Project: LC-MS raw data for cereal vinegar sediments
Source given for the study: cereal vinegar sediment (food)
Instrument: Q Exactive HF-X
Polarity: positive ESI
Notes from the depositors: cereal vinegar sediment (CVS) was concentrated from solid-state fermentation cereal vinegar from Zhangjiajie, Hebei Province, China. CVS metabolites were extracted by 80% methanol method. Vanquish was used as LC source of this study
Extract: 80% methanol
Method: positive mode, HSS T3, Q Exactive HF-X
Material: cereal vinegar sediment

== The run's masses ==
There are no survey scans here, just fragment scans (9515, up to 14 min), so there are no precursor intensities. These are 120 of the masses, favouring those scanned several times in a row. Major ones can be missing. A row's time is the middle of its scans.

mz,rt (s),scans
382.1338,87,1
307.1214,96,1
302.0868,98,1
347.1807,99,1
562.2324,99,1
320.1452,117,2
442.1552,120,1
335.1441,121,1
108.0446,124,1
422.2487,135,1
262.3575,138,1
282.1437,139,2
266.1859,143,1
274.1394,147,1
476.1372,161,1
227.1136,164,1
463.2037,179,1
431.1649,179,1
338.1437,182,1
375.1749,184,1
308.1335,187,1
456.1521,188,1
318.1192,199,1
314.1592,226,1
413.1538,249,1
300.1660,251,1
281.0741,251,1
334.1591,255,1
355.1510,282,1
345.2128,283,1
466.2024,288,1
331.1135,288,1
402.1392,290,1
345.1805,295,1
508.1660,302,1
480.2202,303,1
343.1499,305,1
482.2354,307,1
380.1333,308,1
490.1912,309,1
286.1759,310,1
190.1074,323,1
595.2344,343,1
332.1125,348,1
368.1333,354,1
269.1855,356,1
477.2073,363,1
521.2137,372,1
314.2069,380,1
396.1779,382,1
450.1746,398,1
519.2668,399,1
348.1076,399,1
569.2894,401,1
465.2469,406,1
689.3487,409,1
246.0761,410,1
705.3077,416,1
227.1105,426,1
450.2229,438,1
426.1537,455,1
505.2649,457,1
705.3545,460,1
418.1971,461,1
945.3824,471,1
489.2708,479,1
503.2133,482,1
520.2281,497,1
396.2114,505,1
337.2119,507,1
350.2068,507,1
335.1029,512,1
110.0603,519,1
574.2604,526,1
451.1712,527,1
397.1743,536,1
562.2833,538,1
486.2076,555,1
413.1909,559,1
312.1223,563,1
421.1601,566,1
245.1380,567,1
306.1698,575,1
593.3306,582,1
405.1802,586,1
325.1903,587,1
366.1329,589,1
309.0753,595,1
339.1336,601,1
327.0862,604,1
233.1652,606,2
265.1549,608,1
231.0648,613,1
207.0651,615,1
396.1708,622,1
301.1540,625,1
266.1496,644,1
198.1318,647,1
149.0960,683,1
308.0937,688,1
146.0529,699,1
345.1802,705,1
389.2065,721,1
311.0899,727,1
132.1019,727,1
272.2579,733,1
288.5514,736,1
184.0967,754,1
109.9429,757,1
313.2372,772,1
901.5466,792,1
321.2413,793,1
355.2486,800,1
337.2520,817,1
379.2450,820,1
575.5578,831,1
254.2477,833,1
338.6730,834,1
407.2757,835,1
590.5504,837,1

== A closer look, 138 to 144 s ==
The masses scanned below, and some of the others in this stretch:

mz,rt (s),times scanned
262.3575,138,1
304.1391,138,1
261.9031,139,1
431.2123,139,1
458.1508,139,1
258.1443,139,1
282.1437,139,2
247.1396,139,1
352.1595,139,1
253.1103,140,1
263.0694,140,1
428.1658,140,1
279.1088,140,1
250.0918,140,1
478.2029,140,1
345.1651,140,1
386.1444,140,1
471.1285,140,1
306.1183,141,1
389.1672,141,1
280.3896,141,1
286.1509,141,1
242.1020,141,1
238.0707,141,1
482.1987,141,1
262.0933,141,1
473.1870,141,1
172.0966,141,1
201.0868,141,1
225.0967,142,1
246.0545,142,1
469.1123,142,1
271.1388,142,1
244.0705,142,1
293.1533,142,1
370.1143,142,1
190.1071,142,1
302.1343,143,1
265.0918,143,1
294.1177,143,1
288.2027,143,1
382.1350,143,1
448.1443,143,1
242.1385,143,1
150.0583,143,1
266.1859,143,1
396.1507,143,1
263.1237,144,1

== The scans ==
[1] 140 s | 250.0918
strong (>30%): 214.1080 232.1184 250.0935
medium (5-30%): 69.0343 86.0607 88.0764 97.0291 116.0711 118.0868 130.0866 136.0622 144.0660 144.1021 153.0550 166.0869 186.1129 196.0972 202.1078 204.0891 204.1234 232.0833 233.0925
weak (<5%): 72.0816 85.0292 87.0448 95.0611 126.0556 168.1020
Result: Composition C9H16NO7+; not identified further.

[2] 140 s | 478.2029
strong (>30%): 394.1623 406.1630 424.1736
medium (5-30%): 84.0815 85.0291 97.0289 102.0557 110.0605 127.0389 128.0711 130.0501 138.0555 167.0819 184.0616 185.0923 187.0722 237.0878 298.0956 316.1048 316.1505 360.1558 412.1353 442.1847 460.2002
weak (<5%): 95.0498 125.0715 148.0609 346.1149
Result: Ion formula probably C19H32N3O11+. This ion alone may not settle the call. Confidence 0.81.
Peak assignments:
m/z 442.1847 C19H28N3O9+
m/z 424.1736 C19H26N3O8+
m/z 412.1353 C17H22N3O9+
m/z 406.1630 C19H24N3O7+
m/z 394.1623 C18H24N3O7+
m/z 360.1558 C18H22N3O5+
m/z 346.1149 C14H20NO9+
m/z 316.1505 C13H22N3O6+
m/z 316.1048 C13H18NO8+
m/z 237.0878 C11H13N2O4+
m/z 187.0722 C7H11N2O4+
m/z 185.0923 C8H13N2O3+
m/z 184.0616 C8H10NO4+
m/z 167.0819 C8H11N2O2+
m/z 148.0609 C5H10NO4+
m/z 138.0555 C7H8NO2+
m/z 130.0501 C5H8NO3+
m/z 128.0711 C6H10NO2+
m/z 127.0389 C6H7O3+
m/z 125.0715 C6H9N2O+
m/z 110.0605 C6H8NO+
m/z 102.0557 C4H8NO2+
m/z 97.0289 C5H5O2+
m/z 95.0498 C6H7O+
m/z 85.0291 C4H5O2+
m/z 84.0815 C5H10N+

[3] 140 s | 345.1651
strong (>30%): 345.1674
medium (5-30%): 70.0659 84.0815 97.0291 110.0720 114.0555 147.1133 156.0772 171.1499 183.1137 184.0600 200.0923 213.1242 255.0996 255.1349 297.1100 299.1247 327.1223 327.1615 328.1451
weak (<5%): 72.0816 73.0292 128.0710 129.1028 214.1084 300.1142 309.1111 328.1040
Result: Mass differences fit C2H6O to 299.1247, C5H8O4 to 213.1242, C6H10O5 to 183.1137. Fragments with one fitting formula: 171.1499 C9H19N2O+, 156.0772 C6H10N3O2+, 147.1133 C6H15N2O2+, 129.1028 C6H13N2O+, 128.0710 C6H10NO2+, 114.0555 C5H8NO2+, 110.0720 C5H8N3+, 97.0291 C5H5O2+, 84.0815 C5H10N+, 73.0292 C3H5O2+, 72.0816 C4H10N+, 70.0659 C4H8N+. Often a marker: 110.0720 (histidine immonium), 84.0815 (lysine or pipecolate immonium), 70.0659 (proline immonium); isomers are possible.

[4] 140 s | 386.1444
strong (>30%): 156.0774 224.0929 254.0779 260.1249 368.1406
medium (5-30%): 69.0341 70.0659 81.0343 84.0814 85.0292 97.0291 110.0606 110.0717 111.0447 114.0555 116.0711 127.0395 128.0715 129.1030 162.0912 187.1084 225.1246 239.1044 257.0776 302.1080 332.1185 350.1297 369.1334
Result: Mass differences fit C6H10O5 to 224.0929. Fragments with one fitting formula: 156.0774 C6H10N3O2+, 129.1030 C6H13N2O+, 128.0715 C6H10NO2+, 127.0395 C6H7O3+, 116.0711 C5H10NO2+, 114.0555 C5H8NO2+, 111.0447 C6H7O2+, 110.0717 C5H8N3+, 110.0606 C6H8NO+, 97.0291 C5H5O2+, 85.0292 C4H5O2+, 84.0814 C5H10N+, 81.0343 C5H5O+, 70.0659 C4H8N+, 69.0341 C4H5O+. Often a marker: 110.0717 (histidine immonium); isomers are possible.

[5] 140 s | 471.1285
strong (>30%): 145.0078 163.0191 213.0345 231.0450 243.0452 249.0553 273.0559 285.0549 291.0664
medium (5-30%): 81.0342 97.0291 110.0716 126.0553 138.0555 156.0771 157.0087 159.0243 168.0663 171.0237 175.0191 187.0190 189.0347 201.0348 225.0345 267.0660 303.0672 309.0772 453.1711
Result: Ion formula probably C24H23O10+. Confidence 0.57.
Peak assignments:
m/z 309.0772 C18H13O5+
m/z 303.0672 C19H11O4+
m/z 291.0664 C18H11O4+
m/z 267.0660 C16H11O4+
m/z 249.0553 C16H9O3+
m/z 97.0291 C5H5O2+
m/z 81.0342 C5H5O+

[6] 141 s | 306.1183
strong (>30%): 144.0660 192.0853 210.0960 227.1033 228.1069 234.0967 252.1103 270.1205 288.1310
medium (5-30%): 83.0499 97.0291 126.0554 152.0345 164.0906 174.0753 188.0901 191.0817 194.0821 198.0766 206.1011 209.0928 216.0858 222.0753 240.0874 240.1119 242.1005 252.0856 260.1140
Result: Composition C12H20NO8+; not identified further. This scan alone may not settle the call.

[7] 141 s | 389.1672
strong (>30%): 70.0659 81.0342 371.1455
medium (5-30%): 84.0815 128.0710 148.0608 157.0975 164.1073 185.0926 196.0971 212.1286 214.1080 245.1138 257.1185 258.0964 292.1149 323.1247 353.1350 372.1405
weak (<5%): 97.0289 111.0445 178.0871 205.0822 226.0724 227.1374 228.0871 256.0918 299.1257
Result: Fragments with one fitting formula: 157.0975 C7H13N2O2+, 128.0710 C6H10NO2+, 84.0815 C5H10N+, 81.0342 C5H5O+, 70.0659 C4H8N+. Often a marker: 70.0659 (proline immonium); isomers are possible.

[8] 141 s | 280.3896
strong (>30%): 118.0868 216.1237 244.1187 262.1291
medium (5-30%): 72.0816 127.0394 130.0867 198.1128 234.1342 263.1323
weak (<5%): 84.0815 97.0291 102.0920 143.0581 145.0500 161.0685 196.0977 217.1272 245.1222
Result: Fragments with one fitting formula: 72.0816 C4H10N+.

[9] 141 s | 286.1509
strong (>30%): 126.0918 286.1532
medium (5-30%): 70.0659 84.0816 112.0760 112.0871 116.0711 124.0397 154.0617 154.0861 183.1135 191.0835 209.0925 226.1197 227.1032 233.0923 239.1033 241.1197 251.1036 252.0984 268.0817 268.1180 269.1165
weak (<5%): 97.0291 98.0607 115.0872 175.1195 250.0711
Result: Ion formula probably C11H20N5O4+. Confidence 0.55.
Peak assignments:
m/z 286.1532 precursor
m/z 268.1180 C11H16N4O4+•
m/z 227.1032 C10H15N2O4+
m/z 226.1197 C10H16N3O3+
m/z 209.0925 C10H13N2O3+
m/z 183.1135 C9H15N2O2+
m/z 175.1195 C6H15N4O2+
m/z 154.0861 C8H12NO2+
m/z 154.0617 C6H8N3O2+
m/z 126.0918 C7H12NO+
m/z 124.0397 C6H6NO2+
m/z 116.0711 C5H10NO2+
m/z 115.0872 C5H11N2O+
m/z 112.0871 C5H10N3+
m/z 112.0760 C6H10NO+
m/z 98.0607 C5H8NO+
m/z 97.0291 C5H5O2+
m/z 84.0816 C5H10N+
m/z 70.0659 C4H8N+

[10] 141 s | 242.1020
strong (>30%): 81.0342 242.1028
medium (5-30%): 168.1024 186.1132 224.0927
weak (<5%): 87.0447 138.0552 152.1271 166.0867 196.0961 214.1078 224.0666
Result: Composition C11H16NO5+; not identified further. Confidence 1.00.
Peak assignments:
m/z 242.1028 precursor
m/z 224.0927 C11H14NO4+
m/z 214.1078 C10H16NO4+
m/z 186.1132 C9H16NO3+
m/z 168.1024 C9H14NO2+
m/z 81.0342 C5H5O+

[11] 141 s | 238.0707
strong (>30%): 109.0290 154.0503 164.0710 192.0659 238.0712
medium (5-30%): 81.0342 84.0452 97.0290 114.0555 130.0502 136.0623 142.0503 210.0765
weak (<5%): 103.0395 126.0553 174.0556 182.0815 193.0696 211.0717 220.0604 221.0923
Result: Composition C11H12NO5+; not identified further. Confidence 1.00.
Peak assignments:
m/z 238.0712 precursor
m/z 210.0765 C10H12NO4+
m/z 192.0659 C10H10NO3+
m/z 164.0710 C9H10NO2+
m/z 154.0503 C7H8NO3+
m/z 142.0503 C6H8NO3+
m/z 130.0502 C5H8NO3+
m/z 114.0555 C5H8NO2+
m/z 109.0290 C6H5O2+
m/z 97.0290 C5H5O2+
m/z 84.0452 C4H6NO+
m/z 81.0342 C5H5O+

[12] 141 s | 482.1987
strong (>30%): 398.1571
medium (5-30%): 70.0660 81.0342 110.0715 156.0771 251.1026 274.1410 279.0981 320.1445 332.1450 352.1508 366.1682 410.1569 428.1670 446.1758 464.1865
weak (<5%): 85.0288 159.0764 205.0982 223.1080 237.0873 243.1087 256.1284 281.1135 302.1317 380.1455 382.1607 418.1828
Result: Fragments with one fitting formula: 156.0771 C6H10N3O2+, 110.0715 C5H8N3+, 81.0342 C5H5O+, 70.0660 C4H8N+.

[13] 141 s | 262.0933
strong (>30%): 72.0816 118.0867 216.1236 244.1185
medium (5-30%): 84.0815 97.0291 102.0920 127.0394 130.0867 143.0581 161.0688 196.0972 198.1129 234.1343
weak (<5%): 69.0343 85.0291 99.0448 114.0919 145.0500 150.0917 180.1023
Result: Fragments with one fitting formula: 130.0867 C6H12NO2+, 127.0394 C6H7O3+, 118.0867 C5H12NO2+, 102.0920 C5H12NO+, 97.0291 C5H5O2+, 84.0815 C5H10N+, 72.0816 C4H10N+.

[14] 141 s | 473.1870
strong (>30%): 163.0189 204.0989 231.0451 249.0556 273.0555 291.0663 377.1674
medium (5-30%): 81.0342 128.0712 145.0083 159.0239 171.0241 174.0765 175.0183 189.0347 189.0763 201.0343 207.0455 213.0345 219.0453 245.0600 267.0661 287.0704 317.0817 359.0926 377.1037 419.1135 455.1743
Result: Fragments with one fitting formula: 128.0712 C6H10NO2+, 81.0342 C5H5O+.

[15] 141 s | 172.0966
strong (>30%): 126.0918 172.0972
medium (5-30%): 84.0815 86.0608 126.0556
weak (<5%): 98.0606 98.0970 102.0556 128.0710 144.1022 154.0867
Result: Composition C8H14NO3+; not identified further. Confidence 1.00.
Peak assignments:
m/z 172.0972 precursor
m/z 144.1022 C7H14NO2+
m/z 126.0918 C7H12NO+
m/z 126.0556 C6H8NO2+
m/z 98.0970 C6H12N+
m/z 98.0606 C5H8NO+
m/z 86.0608 C4H8NO+
m/z 84.0815 C5H10N+

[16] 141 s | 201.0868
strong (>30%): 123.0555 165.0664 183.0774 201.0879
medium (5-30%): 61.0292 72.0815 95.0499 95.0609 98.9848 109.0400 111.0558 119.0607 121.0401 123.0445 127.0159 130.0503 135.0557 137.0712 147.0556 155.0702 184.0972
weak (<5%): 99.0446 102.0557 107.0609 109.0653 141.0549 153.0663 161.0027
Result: Composition C8H13N2O4+; not identified further. Confidence 1.00.
Peak assignments:
m/z 201.0879 precursor
m/z 183.0774 C8H11N2O3+
m/z 165.0664 C8H9N2O2+
m/z 153.0663 C7H9N2O2+
m/z 147.0556 C8H7N2O+
m/z 137.0712 C7H9N2O+
m/z 135.0557 C7H7N2O+
m/z 130.0503 C5H8NO3+
m/z 123.0555 C6H7N2O+
m/z 123.0445 C7H7O2+
m/z 121.0401 C6H5N2O+
m/z 119.0607 C7H7N2+
m/z 111.0558 C5H7N2O+
m/z 109.0653 C7H9O+
m/z 109.0400 C5H5N2O+
m/z 107.0609 C6H7N2+
m/z 95.0609 C5H7N2+
m/z 95.0499 C6H7O+
m/z 72.0815 C4H10N+
m/z 61.0292 C2H5O2+

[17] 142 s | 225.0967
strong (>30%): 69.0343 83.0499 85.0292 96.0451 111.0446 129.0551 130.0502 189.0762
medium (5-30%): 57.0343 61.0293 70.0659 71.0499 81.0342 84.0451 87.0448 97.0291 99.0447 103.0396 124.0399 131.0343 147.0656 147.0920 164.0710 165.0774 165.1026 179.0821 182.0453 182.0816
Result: Mass differences fit 2 H2O to 189.0762. Fragments with one fitting formula: 130.0502 C5H8NO3+, 111.0446 C6H7O2+, 103.0396 C4H7O3+, 99.0447 C5H7O2+, 97.0291 C5H5O2+, 96.0451 C5H6NO+, 87.0448 C4H7O2+, 85.0292 C4H5O2+, 84.0451 C4H6NO+, 83.0499 C5H7O+, 81.0342 C5H5O+, 71.0499 C4H7O+, 70.0659 C4H8N+, 69.0343 C4H5O+, 61.0293 C2H5O2+, 57.0343 C3H5O+.

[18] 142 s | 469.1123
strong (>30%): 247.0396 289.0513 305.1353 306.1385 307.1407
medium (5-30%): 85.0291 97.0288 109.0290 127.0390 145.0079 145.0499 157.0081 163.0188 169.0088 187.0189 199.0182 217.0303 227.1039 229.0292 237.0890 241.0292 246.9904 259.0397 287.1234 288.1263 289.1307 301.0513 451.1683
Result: Mass differences fit C6H12O6 to 289.0513, C12H20O10 to 145.0079. Fragments with one fitting formula: 109.0290 C6H5O2+, 97.0288 C5H5O2+, 85.0291 C4H5O2+.

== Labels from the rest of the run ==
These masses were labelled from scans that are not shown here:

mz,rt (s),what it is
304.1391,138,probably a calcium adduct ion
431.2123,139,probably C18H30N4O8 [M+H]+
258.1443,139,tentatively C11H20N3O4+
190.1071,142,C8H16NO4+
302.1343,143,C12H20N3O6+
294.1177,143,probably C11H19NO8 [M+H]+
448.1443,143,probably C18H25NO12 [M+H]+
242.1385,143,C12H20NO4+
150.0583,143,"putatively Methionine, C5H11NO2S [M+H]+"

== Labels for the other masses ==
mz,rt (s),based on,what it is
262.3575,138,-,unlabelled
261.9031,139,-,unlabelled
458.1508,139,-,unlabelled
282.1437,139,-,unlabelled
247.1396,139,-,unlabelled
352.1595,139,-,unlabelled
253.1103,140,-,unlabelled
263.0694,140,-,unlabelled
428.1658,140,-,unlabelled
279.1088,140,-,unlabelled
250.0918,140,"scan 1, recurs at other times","probably C9H16NO7+ (perhaps background, or a peak's tail)"
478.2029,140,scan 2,tentatively C19H32N3O11+
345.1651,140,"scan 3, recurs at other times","unlabelled (perhaps background, or a peak's tail)"
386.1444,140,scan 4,unlabelled
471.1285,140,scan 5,tentatively C24H23O10+
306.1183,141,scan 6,probably C12H20NO8+
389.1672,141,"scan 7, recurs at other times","unlabelled (perhaps background, or a peak's tail)"
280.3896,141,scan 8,unlabelled
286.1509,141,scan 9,tentatively C11H20N5O4+
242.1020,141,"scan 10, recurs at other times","C11H16NO5+ (perhaps background, or a peak's tail)"
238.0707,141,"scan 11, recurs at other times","C11H12NO5+ (perhaps background, or a peak's tail)"
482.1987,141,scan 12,unlabelled
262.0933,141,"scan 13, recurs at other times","unlabelled (perhaps background, or a peak's tail)"
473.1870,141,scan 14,unlabelled
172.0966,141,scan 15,C8H14NO3+
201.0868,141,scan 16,C8H13N2O4+
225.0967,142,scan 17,unlabelled
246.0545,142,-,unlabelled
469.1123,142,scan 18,unlabelled
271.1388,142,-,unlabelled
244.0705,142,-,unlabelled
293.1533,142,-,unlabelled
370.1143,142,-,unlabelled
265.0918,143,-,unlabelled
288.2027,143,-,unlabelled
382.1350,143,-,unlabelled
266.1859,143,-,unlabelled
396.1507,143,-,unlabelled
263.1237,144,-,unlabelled